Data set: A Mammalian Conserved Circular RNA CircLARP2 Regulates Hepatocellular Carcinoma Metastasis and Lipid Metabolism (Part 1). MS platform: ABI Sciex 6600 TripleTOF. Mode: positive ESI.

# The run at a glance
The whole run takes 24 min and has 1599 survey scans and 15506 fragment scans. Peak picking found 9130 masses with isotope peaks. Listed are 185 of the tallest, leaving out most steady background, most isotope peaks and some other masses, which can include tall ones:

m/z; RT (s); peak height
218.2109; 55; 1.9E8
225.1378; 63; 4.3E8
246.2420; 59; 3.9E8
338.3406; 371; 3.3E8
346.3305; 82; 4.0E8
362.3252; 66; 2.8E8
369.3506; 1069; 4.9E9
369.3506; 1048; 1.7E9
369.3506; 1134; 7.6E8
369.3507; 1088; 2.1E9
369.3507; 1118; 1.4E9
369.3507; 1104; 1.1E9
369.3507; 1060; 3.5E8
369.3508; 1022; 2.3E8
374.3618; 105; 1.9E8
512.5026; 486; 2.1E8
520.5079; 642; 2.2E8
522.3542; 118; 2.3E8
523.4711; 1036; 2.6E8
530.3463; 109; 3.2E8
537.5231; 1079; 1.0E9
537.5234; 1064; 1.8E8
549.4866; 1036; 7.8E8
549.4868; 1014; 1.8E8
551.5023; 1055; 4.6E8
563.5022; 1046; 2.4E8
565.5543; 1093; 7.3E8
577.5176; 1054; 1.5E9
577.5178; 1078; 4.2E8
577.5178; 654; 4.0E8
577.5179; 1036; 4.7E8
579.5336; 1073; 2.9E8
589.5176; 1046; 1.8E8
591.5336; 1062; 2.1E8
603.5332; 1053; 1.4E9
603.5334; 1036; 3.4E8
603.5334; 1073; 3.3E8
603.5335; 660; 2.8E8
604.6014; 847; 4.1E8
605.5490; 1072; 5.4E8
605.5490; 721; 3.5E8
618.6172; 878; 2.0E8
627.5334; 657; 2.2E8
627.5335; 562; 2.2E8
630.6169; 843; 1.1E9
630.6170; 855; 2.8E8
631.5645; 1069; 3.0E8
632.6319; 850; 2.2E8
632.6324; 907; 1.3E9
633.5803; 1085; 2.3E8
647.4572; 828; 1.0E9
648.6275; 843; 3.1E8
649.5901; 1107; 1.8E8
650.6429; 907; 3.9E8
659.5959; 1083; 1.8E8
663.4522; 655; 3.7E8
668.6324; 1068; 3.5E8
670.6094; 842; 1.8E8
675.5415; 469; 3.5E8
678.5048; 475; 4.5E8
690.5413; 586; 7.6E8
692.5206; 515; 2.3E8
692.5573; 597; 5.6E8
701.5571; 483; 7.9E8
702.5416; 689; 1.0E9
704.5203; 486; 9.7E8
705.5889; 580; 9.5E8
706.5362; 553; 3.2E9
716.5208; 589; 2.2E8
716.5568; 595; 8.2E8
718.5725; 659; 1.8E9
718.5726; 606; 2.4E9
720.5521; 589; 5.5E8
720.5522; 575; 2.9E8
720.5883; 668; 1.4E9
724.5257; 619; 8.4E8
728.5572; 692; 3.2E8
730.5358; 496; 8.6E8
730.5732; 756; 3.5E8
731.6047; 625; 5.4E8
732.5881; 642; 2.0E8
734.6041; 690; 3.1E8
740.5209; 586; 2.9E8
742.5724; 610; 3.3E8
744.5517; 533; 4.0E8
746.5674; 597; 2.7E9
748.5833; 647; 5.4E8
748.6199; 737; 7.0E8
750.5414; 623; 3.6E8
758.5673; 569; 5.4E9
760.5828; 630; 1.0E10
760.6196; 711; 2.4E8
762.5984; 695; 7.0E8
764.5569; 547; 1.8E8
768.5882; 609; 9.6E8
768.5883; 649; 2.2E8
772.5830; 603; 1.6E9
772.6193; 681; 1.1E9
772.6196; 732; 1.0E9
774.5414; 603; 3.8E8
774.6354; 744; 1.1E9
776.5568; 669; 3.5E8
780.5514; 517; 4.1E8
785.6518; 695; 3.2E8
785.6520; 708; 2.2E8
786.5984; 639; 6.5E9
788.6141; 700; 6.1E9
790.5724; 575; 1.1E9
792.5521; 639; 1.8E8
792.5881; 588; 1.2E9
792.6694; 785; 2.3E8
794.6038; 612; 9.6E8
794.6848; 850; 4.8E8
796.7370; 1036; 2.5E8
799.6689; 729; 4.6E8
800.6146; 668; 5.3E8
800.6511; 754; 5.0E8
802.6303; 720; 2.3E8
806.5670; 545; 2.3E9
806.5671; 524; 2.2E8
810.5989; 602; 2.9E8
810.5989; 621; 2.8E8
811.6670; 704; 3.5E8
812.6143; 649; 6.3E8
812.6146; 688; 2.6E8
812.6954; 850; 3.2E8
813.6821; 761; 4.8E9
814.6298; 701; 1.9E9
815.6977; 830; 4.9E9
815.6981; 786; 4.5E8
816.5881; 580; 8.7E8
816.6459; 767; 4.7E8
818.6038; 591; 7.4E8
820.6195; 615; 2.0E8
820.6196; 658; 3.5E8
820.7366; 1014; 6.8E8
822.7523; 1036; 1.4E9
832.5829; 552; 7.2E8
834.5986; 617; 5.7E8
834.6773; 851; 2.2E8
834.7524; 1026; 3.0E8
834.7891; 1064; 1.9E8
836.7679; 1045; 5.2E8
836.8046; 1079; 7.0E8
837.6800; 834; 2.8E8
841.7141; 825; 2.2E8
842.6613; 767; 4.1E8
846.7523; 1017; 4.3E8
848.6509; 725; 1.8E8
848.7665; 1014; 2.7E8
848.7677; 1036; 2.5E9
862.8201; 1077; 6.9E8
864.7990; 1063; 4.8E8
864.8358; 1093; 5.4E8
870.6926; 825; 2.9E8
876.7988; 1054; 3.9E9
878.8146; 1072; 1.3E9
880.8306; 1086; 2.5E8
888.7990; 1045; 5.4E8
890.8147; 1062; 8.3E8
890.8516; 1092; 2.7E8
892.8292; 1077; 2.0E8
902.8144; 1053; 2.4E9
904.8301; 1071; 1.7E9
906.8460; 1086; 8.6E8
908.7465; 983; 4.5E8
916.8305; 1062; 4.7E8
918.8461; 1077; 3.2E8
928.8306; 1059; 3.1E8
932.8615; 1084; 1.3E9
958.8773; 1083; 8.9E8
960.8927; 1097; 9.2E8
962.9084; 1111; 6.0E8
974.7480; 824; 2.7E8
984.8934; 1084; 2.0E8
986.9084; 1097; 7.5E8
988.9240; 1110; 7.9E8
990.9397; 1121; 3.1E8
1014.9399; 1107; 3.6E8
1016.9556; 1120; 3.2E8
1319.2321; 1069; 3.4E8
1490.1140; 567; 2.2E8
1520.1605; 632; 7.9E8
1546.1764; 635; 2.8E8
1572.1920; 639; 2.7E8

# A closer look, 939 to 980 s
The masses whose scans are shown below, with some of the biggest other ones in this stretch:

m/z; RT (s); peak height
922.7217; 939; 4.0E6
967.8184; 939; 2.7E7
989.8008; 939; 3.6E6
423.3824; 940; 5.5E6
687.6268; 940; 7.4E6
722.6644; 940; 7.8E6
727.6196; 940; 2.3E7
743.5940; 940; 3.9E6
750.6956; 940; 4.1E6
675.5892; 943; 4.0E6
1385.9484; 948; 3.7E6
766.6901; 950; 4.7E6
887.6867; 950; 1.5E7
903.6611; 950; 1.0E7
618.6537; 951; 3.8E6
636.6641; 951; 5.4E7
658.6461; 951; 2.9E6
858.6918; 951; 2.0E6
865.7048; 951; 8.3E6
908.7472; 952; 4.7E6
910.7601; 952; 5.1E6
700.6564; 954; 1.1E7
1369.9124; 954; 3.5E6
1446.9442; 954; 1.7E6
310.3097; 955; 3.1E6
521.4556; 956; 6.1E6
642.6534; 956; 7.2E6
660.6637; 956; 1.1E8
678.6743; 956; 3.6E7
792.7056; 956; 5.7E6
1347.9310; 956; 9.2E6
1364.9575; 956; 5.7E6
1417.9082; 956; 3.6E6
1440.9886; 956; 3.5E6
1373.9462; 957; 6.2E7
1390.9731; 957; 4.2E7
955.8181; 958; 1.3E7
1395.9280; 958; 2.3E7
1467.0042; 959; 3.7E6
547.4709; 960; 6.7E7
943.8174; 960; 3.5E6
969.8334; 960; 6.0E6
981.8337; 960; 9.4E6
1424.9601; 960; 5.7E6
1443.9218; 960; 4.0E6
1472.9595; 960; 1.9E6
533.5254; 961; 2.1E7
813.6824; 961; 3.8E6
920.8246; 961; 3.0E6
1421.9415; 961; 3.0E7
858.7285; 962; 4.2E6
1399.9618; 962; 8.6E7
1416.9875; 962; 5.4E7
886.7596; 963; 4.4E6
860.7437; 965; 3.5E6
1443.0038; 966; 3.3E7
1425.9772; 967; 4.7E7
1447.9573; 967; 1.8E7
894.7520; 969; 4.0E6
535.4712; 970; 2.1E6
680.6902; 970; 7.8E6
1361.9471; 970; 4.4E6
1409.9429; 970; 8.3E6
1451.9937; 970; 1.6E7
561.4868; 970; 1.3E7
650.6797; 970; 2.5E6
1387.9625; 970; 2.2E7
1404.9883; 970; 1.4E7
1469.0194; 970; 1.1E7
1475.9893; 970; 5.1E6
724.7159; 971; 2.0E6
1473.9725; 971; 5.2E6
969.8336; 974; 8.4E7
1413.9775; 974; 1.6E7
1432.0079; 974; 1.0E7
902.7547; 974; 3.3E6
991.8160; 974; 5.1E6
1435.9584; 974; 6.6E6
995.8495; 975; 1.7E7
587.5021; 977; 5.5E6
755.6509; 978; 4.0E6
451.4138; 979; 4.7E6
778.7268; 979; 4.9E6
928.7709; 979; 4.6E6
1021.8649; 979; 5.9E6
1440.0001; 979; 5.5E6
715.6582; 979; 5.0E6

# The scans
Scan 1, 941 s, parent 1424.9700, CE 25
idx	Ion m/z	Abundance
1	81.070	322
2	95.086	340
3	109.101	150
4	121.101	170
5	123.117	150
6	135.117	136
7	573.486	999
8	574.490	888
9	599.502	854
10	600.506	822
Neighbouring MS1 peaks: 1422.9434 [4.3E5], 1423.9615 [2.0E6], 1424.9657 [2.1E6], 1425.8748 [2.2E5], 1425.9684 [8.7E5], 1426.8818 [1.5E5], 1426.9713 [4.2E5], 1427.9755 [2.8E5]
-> Ion formula probably C79H141O17P2+. What was isolated is the M+1 isotope of that ion.

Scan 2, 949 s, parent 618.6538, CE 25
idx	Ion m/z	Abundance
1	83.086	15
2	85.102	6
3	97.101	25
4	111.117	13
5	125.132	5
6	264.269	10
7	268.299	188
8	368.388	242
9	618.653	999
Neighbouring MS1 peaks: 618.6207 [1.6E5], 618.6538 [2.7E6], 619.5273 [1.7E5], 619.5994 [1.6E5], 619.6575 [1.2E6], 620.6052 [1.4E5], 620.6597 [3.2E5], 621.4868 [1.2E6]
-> The ion is C42H84NO+. Estimated probability 0.96.
Annotated peaks: 618.653 = C42H84NO+ (precursor); 368.388 = C24H50NO+; 268.299 = C18H38N+; 111.117 = C8H15+; 97.101 = C7H13+; 83.086 = C6H11+

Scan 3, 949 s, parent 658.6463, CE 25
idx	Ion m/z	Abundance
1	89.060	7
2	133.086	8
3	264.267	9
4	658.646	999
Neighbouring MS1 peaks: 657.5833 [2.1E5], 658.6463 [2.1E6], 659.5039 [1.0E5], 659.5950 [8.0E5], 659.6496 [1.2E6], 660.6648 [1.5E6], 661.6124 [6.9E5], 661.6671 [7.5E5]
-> Ion C42H85NNaO2+, likely [M+Na]+ of C42H85NO2; structure open. Another ion of the same compound would help confirm this. Estimated probability 0.93.
Annotated peaks: 658.646 = C42H85NNaO2+ (precursor); 264.267 = C16H35NNa+

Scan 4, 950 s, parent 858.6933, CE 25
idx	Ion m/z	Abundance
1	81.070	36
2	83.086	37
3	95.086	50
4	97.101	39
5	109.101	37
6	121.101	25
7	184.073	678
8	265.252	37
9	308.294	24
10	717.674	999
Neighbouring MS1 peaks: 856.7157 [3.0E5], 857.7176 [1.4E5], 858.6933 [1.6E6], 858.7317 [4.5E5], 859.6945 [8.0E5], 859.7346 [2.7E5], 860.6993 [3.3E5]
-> The ion is C49H97NO8P+. Estimated probability 1.00. Class: Glycerophospholipids.
Annotated peaks: 717.674 = C47H89O4+; 184.073 = C5H15NO4P+; 95.086 = C7H11+

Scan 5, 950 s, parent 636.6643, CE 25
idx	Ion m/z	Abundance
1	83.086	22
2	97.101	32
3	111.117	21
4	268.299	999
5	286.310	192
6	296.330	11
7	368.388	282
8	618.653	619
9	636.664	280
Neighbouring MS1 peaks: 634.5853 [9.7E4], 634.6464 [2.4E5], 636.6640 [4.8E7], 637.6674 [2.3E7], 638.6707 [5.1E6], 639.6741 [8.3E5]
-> [M+H]+ of C42H85NO2; a weak lead is N-[(2S,3R)-3-hydroxyoctadecan-2-yl]tetracosanamide, CCCCCCCCCCCCCCCCCCCCCCCC(=O)NC(C)C(O)CCCCCCCCCCCCCCC or something close to it. Estimated probability 0.53.
Annotated peaks: 636.664 = C42H86NO2+ (precursor); 618.653 = C42H84NO+ (loss of H2O); 368.388 = C24H50NO+; 286.310 = C18H40NO+; 268.299 = C18H38N+

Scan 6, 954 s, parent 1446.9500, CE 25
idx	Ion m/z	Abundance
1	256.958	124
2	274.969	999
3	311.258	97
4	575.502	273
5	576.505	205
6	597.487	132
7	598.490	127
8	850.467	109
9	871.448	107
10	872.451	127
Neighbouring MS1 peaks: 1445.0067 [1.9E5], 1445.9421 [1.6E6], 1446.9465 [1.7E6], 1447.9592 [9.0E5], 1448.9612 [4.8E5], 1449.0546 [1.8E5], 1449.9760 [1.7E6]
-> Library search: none. Formula: undetermined.

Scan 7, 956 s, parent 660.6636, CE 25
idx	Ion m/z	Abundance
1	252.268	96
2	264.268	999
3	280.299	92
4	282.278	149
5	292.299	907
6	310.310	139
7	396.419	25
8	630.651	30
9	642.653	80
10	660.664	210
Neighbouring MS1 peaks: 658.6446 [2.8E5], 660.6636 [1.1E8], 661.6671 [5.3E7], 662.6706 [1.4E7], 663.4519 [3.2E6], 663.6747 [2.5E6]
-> The ion is C44H86NO2+. Estimated probability 1.00.
Annotated peaks: 660.664 = C44H86NO2+ (precursor); 642.653 = C44H84NO+ (loss of H2O); 310.310 = C20H40NO+; 292.299 = C20H38N+; 282.278 = C18H36NO+; 280.299 = C19H38N+; 264.268 = C18H34N+; 252.268 = C17H34N+

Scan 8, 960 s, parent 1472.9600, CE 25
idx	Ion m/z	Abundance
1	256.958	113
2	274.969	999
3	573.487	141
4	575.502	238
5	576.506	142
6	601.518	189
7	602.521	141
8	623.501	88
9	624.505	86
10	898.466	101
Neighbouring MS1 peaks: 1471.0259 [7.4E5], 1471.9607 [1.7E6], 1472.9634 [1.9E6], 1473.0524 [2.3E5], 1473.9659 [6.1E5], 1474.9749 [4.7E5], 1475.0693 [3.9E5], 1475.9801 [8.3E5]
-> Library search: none. Formula: undetermined.

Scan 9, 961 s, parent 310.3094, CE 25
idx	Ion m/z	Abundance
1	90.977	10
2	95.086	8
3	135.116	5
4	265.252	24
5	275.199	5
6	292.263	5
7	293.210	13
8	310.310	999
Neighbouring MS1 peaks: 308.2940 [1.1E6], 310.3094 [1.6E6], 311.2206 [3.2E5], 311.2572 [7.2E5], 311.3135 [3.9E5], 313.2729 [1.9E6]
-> Ion formula probably C20H40NO+. This scan alone may not settle the call. Estimated probability 0.74.
Annotated peaks: 310.310 = C20H40NO+ (precursor); 265.252 = C18H33O+ (loss of C2H7N); 135.116 = C10H15+; 95.086 = C7H11+

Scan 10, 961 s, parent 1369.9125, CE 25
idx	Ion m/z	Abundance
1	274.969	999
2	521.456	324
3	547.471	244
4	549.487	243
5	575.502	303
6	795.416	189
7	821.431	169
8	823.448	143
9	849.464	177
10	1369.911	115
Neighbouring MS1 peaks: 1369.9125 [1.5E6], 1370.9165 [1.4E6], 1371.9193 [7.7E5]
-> Ion formula probably C73H136NaO17P2+. Some main peaks are unassigned, so the spectrum may be mixed.

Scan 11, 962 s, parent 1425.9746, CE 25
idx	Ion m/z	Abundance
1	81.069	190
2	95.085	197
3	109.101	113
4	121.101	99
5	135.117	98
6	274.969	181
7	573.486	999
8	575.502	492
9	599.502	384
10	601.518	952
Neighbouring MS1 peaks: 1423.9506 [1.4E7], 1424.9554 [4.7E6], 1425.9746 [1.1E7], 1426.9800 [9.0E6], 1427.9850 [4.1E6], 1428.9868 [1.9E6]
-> Ion formula probably C79H143O17P2+. Another ion of the same compound would help confirm this. Some main peaks are unassigned, so the spectrum may be mixed.

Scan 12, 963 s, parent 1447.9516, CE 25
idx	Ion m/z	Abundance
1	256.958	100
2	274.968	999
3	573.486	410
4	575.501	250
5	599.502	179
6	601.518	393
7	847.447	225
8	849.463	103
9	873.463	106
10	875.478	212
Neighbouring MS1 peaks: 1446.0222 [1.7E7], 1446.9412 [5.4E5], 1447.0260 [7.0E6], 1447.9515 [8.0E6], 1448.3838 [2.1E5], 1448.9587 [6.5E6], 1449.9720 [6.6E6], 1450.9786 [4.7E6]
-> Elutes with scan 11, and the two masses fit one molecule, C79H142O17P2, as [M+H]+ there and [M+Na]+ here. Without that clue: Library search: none. Formula: undetermined.

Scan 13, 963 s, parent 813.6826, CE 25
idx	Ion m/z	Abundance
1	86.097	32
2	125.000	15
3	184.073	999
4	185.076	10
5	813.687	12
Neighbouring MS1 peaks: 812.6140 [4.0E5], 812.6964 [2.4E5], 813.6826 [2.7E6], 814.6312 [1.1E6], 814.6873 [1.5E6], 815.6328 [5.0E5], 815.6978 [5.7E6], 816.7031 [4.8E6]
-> [M+H]+ of SM 42:2;O2, C47H93N2O6P. Estimated probability 0.97.
Annotated peaks: 813.687 = C47H94N2O6P+ (precursor); 184.073 = C5H15NO4P+

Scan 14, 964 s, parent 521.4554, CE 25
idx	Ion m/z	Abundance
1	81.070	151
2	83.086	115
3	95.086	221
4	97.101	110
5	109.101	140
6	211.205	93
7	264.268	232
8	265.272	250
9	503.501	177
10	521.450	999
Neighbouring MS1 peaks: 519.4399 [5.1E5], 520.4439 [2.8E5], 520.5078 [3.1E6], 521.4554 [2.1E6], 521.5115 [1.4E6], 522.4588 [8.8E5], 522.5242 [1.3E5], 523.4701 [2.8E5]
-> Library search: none. Formula: undetermined. By mass alone: 109.101 C8H13+, 97.101 C7H13+, 95.086 C7H11+, 83.086 C6H11+, 81.070 C6H9+.

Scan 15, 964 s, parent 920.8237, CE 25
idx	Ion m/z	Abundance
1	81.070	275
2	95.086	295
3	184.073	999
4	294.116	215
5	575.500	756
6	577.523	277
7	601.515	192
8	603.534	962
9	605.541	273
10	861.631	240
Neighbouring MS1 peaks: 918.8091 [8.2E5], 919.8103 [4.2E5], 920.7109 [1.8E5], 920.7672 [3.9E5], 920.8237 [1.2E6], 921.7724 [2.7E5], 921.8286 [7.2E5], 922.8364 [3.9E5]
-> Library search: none. Formula: undetermined. By mass alone: 95.086 C7H11+, 81.070 C6H9+.

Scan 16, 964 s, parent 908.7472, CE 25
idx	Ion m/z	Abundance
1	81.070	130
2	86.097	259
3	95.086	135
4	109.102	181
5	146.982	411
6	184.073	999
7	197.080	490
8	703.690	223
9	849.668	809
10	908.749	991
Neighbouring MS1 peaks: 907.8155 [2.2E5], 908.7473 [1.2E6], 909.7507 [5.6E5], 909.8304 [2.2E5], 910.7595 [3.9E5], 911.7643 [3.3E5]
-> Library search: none. Formula: undetermined. By mass alone: 109.102 C8H13+, 95.086 C7H11+, 86.097 C5H12N+, 81.070 C6H9+.

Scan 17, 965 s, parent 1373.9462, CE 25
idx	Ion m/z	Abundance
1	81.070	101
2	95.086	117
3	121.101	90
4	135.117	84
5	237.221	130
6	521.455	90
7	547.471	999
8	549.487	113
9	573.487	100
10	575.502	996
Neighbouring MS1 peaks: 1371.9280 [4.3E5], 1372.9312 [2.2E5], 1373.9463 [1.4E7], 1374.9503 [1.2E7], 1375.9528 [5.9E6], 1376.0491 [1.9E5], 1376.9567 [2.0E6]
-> The ion is C75H139O17P2+. Some main peaks are unassigned, so the spectrum may be mixed.

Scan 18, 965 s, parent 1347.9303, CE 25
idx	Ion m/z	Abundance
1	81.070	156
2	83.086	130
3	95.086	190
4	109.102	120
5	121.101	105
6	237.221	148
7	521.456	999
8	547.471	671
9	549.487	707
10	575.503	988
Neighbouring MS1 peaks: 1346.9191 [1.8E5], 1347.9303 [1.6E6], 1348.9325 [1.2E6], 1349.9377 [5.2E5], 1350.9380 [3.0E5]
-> Appears at about the same time as scan 10, and the two masses fit one molecule, C73H136O17P2, as [M+Na]+ there and [M+H]+ here. The ion is then C73H137O17P2+.

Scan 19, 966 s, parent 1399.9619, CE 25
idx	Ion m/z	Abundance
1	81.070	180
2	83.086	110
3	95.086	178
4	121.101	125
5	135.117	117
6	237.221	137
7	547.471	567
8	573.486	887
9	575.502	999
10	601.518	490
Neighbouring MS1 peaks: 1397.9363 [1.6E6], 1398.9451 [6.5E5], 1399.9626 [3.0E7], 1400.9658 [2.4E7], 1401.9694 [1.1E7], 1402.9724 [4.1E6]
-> Ion formula probably C77H141O17P2+. Some main peaks are unassigned, so the spectrum may be mixed.

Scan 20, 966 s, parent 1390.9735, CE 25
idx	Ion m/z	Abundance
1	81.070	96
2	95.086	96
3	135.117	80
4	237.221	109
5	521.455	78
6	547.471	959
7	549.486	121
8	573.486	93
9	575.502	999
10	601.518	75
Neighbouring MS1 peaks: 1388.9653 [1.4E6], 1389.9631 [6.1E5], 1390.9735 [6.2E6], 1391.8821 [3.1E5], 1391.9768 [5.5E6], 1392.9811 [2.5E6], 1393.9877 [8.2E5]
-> Appears at about the same time as scan 17, and the two masses fit one molecule, C75H138O17P2, as [M+H]+ there and [M+NH4]+ here. So this ion is probably C75H142NO17P2+.

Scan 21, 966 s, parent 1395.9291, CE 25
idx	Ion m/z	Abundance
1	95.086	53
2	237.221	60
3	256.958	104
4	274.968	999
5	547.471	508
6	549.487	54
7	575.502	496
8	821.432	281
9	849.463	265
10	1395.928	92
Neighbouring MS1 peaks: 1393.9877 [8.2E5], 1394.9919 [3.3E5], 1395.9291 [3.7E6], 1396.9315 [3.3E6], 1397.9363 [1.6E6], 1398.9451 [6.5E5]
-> Appears at about the same time as scan 17, and the two masses fit one molecule, C75H138O17P2, as [M+H]+ there and [M+Na]+ here. That would make the ion C75H138NaO17P2+.

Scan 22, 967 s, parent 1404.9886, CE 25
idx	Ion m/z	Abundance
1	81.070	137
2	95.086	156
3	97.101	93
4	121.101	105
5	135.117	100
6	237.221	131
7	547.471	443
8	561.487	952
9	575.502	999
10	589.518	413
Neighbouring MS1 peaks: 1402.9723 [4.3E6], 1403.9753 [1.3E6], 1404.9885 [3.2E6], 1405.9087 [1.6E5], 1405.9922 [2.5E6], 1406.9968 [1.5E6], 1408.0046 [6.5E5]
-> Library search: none. Formula: undetermined. By mass alone: 135.117 C10H15+, 121.101 C9H13+, 97.101 C7H13+, 95.086 C7H11+, 81.070 C6H9+.

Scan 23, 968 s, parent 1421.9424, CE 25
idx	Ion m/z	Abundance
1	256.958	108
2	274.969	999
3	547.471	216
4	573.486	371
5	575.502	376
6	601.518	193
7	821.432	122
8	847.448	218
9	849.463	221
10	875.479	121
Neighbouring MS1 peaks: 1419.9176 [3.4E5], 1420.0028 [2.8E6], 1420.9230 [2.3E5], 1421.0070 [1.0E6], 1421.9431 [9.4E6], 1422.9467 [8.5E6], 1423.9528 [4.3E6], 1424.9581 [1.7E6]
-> Elutes with scan 19, and the two masses fit one molecule, C77H140O17P2, as [M+H]+ there and [M+Na]+ here. So this ion is probably C77H140NaO17P2+.

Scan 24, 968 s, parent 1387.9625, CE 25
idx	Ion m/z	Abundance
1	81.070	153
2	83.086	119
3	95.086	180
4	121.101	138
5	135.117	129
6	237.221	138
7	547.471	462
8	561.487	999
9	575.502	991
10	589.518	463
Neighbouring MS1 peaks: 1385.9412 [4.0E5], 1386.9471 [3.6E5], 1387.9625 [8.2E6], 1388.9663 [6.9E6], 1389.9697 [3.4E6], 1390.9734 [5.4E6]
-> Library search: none. Formula: undetermined. By mass alone: 135.117 C10H15+, 121.101 C9H13+, 95.086 C7H11+, 83.086 C6H11+, 81.070 C6H9+.

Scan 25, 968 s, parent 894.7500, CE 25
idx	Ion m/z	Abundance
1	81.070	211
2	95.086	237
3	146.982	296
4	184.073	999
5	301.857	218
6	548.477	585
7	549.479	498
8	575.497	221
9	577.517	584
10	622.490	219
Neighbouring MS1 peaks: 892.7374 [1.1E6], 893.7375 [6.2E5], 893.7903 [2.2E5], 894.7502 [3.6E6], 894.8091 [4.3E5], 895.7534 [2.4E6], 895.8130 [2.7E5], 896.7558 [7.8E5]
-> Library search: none. Formula: undetermined. By mass alone: 95.086 C7H11+, 81.070 C6H9+.

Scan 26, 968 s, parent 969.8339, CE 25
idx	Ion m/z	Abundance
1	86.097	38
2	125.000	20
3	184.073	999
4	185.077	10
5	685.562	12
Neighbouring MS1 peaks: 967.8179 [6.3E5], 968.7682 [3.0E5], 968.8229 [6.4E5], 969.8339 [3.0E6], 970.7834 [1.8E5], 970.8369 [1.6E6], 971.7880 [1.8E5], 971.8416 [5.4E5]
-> Ion formula probably C57H114N2O7P+. Estimated probability 0.87. Class: Sphingolipids. Another ion of the same compound would help confirm this.
Annotated peaks: 184.073 = C5H15NO4P+

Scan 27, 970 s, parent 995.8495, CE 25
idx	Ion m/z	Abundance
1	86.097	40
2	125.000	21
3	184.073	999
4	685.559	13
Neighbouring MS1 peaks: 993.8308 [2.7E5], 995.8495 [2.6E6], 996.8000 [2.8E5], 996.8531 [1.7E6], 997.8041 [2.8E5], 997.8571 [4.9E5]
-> Ion formula probably C59H116N2O7P+. Estimated probability 0.87.
Annotated peaks: 184.073 = C5H15NO4P+; 86.097 = C5H12N+

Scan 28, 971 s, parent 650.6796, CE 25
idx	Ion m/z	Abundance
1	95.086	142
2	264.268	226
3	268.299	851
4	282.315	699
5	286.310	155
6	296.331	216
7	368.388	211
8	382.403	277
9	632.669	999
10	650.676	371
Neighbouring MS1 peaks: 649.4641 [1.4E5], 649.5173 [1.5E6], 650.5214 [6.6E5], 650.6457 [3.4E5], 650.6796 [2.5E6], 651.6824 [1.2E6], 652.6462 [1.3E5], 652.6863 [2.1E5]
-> Ion C43H88NO2+, likely [M+H]+ of C43H87NO2; structure open. Estimated probability 0.96.
Structure candidates for C43H87NO2 [M+H]+, most likely first: CCCCCCCCCCCCCCCCCCCCCCCCC(=O)NC(C)C(O)CCCCCCCCCCCCCCC (in silico) 11%; CCCCCCCCCCCCCCCCCCCCCCCCC(=O)NCCC(O)CCCCCCCCCCCCCCC (in silico) 3%; other 86%
Annotated peaks: 650.676 = C43H88NO2+ (precursor); 632.669 = C43H86NO+ (loss of H2O); 382.403 = C25H52NO+; 368.388 = C24H50NO+; 296.331 = C20H42N+; 286.310 = C18H40NO+; 282.315 = C19H40N+; 268.299 = C18H38N+; 264.268 = C18H34N+; 95.086 = C7H11+

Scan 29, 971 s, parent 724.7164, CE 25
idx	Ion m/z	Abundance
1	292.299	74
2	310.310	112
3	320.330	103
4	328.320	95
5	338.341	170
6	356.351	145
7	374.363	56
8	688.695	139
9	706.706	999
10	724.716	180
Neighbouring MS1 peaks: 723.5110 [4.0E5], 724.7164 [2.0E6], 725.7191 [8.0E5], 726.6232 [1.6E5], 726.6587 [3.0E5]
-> Ion C46H94NO4+, likely [M+H]+ of C46H93NO4; structure open. Estimated probability 0.94. Class: Sphingolipids.
Annotated peaks: 724.716 = C46H94NO4+ (precursor); 706.706 = C46H92NO3+ (loss of H2O); 688.695 = C46H90NO2+ (loss of 2 H2O); 374.363 = C22H48NO3+; 356.351 = C22H46NO2+; 338.341 = C22H44NO+; 310.310 = C20H40NO+; 292.299 = C20H38N+

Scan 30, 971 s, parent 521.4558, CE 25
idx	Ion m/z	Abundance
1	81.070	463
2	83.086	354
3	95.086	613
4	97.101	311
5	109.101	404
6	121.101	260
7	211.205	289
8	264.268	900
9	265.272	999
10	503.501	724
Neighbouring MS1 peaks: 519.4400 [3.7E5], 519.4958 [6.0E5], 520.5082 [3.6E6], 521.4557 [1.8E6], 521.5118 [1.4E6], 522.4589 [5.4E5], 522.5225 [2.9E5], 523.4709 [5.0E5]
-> The ion is C33H61O4+. Estimated probability 0.94. Class: Glycerolipids. This scan alone may not settle the call.
Annotated peaks: 211.205 = C14H27O+; 121.101 = C9H13+; 109.101 = C8H13+; 97.101 = C7H13+; 95.086 = C7H11+; 83.086 = C6H11+; 81.070 = C6H9+

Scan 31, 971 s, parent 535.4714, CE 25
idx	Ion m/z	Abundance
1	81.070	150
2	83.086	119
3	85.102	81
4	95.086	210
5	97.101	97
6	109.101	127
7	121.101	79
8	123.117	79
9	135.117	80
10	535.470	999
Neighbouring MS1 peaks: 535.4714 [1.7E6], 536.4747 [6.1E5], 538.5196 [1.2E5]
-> Ion formula probably C34H63O4+.
Annotated peaks: 535.470 = C34H63O4+ (precursor); 135.117 = C10H15+; 123.117 = C9H15+; 121.101 = C9H13+; 109.101 = C8H13+; 97.101 = C7H13+; 95.086 = C7H11+; 85.102 = C6H13+; 83.086 = C6H11+; 81.070 = C6H9+

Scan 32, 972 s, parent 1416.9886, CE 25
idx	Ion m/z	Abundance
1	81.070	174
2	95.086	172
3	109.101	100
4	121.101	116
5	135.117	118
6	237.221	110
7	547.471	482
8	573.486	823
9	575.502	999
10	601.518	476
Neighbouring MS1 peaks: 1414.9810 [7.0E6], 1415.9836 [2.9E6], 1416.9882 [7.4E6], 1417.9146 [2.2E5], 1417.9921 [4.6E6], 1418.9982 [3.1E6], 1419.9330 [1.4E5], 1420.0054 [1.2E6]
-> Elutes with scan 19, and together they fit one molecule, C77H140O17P2, as [M+H]+ there and [M+NH4]+ here. That would make the ion C77H144NO17P2+.

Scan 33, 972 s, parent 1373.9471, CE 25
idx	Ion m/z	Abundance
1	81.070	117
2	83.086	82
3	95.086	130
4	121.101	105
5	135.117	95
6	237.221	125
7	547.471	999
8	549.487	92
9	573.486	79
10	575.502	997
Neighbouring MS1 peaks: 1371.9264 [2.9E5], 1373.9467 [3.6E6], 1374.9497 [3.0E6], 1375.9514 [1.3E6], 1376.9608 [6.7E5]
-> Appears at about the same time as scan 21, and together they fit one molecule, C75H138O17P2, as [M+Na]+ there and [M+H]+ here. So this ion is probably C75H139O17P2+.

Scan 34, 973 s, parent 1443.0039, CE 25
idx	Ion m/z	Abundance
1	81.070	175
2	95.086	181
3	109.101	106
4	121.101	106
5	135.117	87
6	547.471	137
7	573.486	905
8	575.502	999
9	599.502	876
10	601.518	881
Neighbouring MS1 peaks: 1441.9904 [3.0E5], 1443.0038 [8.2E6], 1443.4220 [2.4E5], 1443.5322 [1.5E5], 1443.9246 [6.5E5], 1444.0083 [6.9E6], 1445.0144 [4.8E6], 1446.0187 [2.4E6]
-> Appears at about the same time as scan 11, and the two masses fit one molecule, C79H142O17P2, as [M+H]+ there and [M+NH4]+ here. That would make the ion C79H146NO17P2+.

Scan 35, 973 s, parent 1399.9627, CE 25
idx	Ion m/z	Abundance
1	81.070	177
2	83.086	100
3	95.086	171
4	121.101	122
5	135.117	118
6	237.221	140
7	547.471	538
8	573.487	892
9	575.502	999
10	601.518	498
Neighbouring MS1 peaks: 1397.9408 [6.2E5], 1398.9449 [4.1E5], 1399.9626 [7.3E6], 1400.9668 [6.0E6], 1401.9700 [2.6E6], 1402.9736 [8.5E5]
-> Ion formula probably C77H141O17P2+. Some main peaks are unassigned, so the spectrum may be mixed.

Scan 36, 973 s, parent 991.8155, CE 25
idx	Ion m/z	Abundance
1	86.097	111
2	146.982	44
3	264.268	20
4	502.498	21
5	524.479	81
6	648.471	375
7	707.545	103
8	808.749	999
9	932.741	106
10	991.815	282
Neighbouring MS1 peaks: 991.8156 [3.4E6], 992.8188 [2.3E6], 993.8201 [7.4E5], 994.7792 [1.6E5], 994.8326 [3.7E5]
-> [M+Na]+ of C57H113N2O7P; a weak lead is CCCCCCCCCCCC=CC(OC(=O)CCCCCCCCCCCCCCCCC)C(COP(=O)([O-])OCC[N+](C)(C)C)NC(=O)CCCCCCCCCCCCCCCCC or something close to it. Estimated probability 0.51.
Annotated peaks: 991.815 = C57H113N2NaO7P+ (precursor); 707.545 = C39H77N2NaO5P+; 146.982 = C2H5NaO4P+; 86.097 = C5H12N+

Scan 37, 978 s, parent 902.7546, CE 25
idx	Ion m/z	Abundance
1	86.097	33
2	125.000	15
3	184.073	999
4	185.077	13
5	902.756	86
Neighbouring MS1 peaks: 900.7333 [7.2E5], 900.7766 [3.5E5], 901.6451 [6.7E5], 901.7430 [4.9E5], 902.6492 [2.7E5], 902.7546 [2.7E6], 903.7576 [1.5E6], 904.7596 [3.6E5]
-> [M+H]+ of PC 44:0, C52H104NO8P. Estimated probability 1.00.
Annotated peaks: 902.756 = C52H105NO8P+ (precursor); 184.073 = C5H15NO4P+

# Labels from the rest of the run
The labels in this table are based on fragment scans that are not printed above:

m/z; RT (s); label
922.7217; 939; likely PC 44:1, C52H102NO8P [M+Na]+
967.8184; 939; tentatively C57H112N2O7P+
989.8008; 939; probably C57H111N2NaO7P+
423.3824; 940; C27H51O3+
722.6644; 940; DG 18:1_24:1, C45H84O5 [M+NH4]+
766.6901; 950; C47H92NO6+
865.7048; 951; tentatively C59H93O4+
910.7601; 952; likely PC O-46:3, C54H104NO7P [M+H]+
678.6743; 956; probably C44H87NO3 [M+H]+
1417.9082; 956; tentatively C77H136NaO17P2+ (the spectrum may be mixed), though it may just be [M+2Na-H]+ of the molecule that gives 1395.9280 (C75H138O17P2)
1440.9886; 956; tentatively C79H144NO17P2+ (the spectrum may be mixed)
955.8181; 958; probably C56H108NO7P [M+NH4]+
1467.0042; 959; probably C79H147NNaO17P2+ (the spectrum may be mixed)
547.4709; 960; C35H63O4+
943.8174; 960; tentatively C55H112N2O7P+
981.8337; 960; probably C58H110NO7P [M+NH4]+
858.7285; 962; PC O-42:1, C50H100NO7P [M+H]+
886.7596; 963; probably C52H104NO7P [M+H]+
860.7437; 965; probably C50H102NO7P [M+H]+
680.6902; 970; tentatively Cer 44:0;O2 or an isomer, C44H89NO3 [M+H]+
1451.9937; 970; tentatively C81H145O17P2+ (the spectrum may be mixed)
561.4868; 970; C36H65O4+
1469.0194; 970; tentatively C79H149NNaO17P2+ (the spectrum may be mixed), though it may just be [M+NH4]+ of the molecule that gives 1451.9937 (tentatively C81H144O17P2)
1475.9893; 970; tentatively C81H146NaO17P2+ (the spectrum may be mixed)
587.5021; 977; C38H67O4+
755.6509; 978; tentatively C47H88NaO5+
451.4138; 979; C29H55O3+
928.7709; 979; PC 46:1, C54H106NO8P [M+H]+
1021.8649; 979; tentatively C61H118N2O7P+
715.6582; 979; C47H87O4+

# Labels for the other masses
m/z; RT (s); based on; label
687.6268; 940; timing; probably [M+H-H2O]+ of the molecule that gives 722.6644 (DG 18:1_24:1)
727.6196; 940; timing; probably [M+Na]+ of the molecule that gives 722.6644 (DG 18:1_24:1)
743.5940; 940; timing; probably [M+K]+ of the molecule that gives 722.6644 (DG 18:1_24:1)
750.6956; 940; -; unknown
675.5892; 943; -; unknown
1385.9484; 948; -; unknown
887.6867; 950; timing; probably [M+Na]+ of the molecule that gives 865.7048 (tentatively C59H92O4)
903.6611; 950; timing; probably [M+K]+ of the molecule that gives 865.7048 (tentatively C59H92O4)
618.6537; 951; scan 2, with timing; probably [M+H-H2O]+ of the molecule that gives 636.6641 (C42H85NO2)
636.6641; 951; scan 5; tentatively N-[(2S,3R)-3-hydroxyoctadecan-2-yl]tetracosanamide or an isomer, C42H85NO2 [M+H]+
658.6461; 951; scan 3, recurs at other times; probably C42H85NO2 [M+Na]+ (perhaps background, or a peak's tail)
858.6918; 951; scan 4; C49H97NO8P+
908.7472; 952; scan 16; unknown
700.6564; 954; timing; probably [M+Na]+ of the molecule that gives 678.6743 (C44H87NO3)
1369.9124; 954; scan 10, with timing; probably [M+Na]+ of the molecule that gives 1347.9310 (tentatively C73H136O17P2)
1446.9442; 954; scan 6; unknown
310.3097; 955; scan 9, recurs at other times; tentatively C20H40NO+ (perhaps background, or a peak's tail)
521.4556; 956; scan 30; probably C33H61O4+
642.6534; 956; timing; probably [M+H-2H2O]+ of the molecule that gives 678.6743 (C44H87NO3)
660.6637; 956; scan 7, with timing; probably [M+H-H2O]+ of the molecule that gives 678.6743 (C44H87NO3)
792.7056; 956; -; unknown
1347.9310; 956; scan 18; tentatively C73H137O17P2+ (the spectrum may be mixed), which with 1369.9124 and 1364.9575 fits [M+H]+ of C73H136O17P2
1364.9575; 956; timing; probably [M+NH4]+ of the molecule that gives 1347.9310 (tentatively C73H136O17P2)
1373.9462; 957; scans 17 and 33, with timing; probably [M+H]+ of the molecule that gives 1395.9280 (C75H138O17P2)
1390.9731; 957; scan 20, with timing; probably [M+NH4]+ of the molecule that gives 1395.9280 (C75H138O17P2)
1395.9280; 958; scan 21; probably C75H138O17P2 [M+Na]+ (the spectrum may be mixed)
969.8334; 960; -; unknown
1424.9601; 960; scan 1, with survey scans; probably an isotope peak of 1421.9415
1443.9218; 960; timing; probably [M+2Na-H]+ of the molecule that gives 1399.9618 (tentatively C77H140O17P2)
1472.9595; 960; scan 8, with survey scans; probably an isotope peak of 1471.9517
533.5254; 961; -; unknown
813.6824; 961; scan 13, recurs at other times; SM 42:2;O2, C47H93N2O6P [M+H]+ (perhaps background, or a peak's tail)
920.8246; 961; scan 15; unknown
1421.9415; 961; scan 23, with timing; probably [M+Na]+ of the molecule that gives 1399.9618 (tentatively C77H140O17P2)
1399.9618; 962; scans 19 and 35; tentatively C77H141O17P2+ (the spectrum may be mixed), which with 1421.9415, 1416.9875 and 1443.9218 fits [M+H]+ of C77H140O17P2
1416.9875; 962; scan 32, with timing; probably [M+NH4]+ of the molecule that gives 1399.9618 (tentatively C77H140O17P2)
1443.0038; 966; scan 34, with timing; probably [M+NH4]+ of the molecule that gives 1425.9772 (tentatively C79H142O17P2)
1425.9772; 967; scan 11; tentatively C79H143O17P2+ (the spectrum may be mixed), which with 1447.9573 and 1443.0038 fits [M+H]+ of C79H142O17P2
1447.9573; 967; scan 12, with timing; probably [M+Na]+ of the molecule that gives 1425.9772 (tentatively C79H142O17P2)
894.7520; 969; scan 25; unknown
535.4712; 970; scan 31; tentatively C34H63O4+
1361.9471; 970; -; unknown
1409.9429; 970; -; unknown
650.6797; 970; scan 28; probably C43H87NO2 [M+H]+
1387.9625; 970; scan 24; unknown
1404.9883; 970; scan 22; unknown
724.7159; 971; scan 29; probably C46H93NO4 [M+H]+
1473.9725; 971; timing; probably [M+Na]+ of the molecule that gives 1451.9937 (tentatively C81H144O17P2)
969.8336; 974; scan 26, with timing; probably [M+H]+ of the molecule that gives 991.8160 (C57H113N2O7P)
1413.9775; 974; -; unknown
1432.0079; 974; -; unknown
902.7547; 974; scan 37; PC 44:0, C52H104NO8P [M+H]+
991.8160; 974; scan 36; tentatively CCCCCCCCCCCC=CC(OC(=O)CCCCCCCCCCCCCCCCC)C(COP(=O)([O-])OCC[N+](C)(C)C)NC(=O)CCCCCCCCCCCCCCCCC or an isomer, C57H113N2O7P [M+Na]+
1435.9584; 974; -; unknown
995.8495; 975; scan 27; tentatively C59H116N2O7P+
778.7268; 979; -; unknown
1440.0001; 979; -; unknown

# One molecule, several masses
- At 940 s, 4 masses probably come from one molecule, DG 18:1_24:1 (C45H84O5): 722.6644 [M+NH4]+, 727.6196 [M+Na]+, 743.5940 [M+K]+ and 687.6268 [M+H-H2O]+.
- At 951 s, 2 masses probably come from one molecule, tentatively N-[(2S,3R)-3-hydroxyoctadecan-2-yl]tetracosanamide or an isomer (C42H85NO2): 636.6641 [M+H]+ and 618.6537 [M+H-H2O]+.
- At 951 s, 3 masses probably come from one molecule, C59H92O4: 865.7048 [M+H]+, 887.6867 [M+Na]+ and 903.6611 [M+K]+.
- At 956 s, 4 masses probably come from one molecule, C44H87NO3: 678.6743 [M+H]+, 700.6564 [M+Na]+, 660.6637 [M+H-H2O]+ and 642.6534 [M+H-2H2O]+.
- At 956 s, 3 masses probably come from one molecule, C73H136O17P2: 1347.9310 [M+H]+, 1369.9124 [M+Na]+ and 1364.9575 [M+NH4]+.
- At 958 s, 3 masses probably come from one molecule, C75H138O17P2: 1395.9280 [M+Na]+, 1373.9462 [M+H]+ and 1390.9731 [M+NH4]+.
- At 962 s, 4 masses probably come from one molecule, C77H140O17P2: 1399.9618 [M+H]+, 1421.9415 [M+Na]+, 1416.9875 [M+NH4]+ and 1443.9218 [M+2Na-H]+.
- At 967 s, 3 masses probably come from one molecule, C79H142O17P2: 1425.9772 [M+H]+, 1447.9573 [M+Na]+ and 1443.0038 [M+NH4]+.
- At 970 s, 2 masses probably come from one molecule, C81H144O17P2: 1451.9937 [M+H]+ and 1473.9725 [M+Na]+.
- At 974 s, 2 masses probably come from one molecule, tentatively CCCCCCCCCCCC=CC(OC(=O)CCCCCCCCCCCCCCCCC)C(COP(=O)([O-])OCC[N+](C)(C)C)NC(=O)CCCCCCCCCCCCCCCCC or an isomer (C57H113N2O7P): 991.8160 [M+Na]+ and 969.8336 [M+H]+.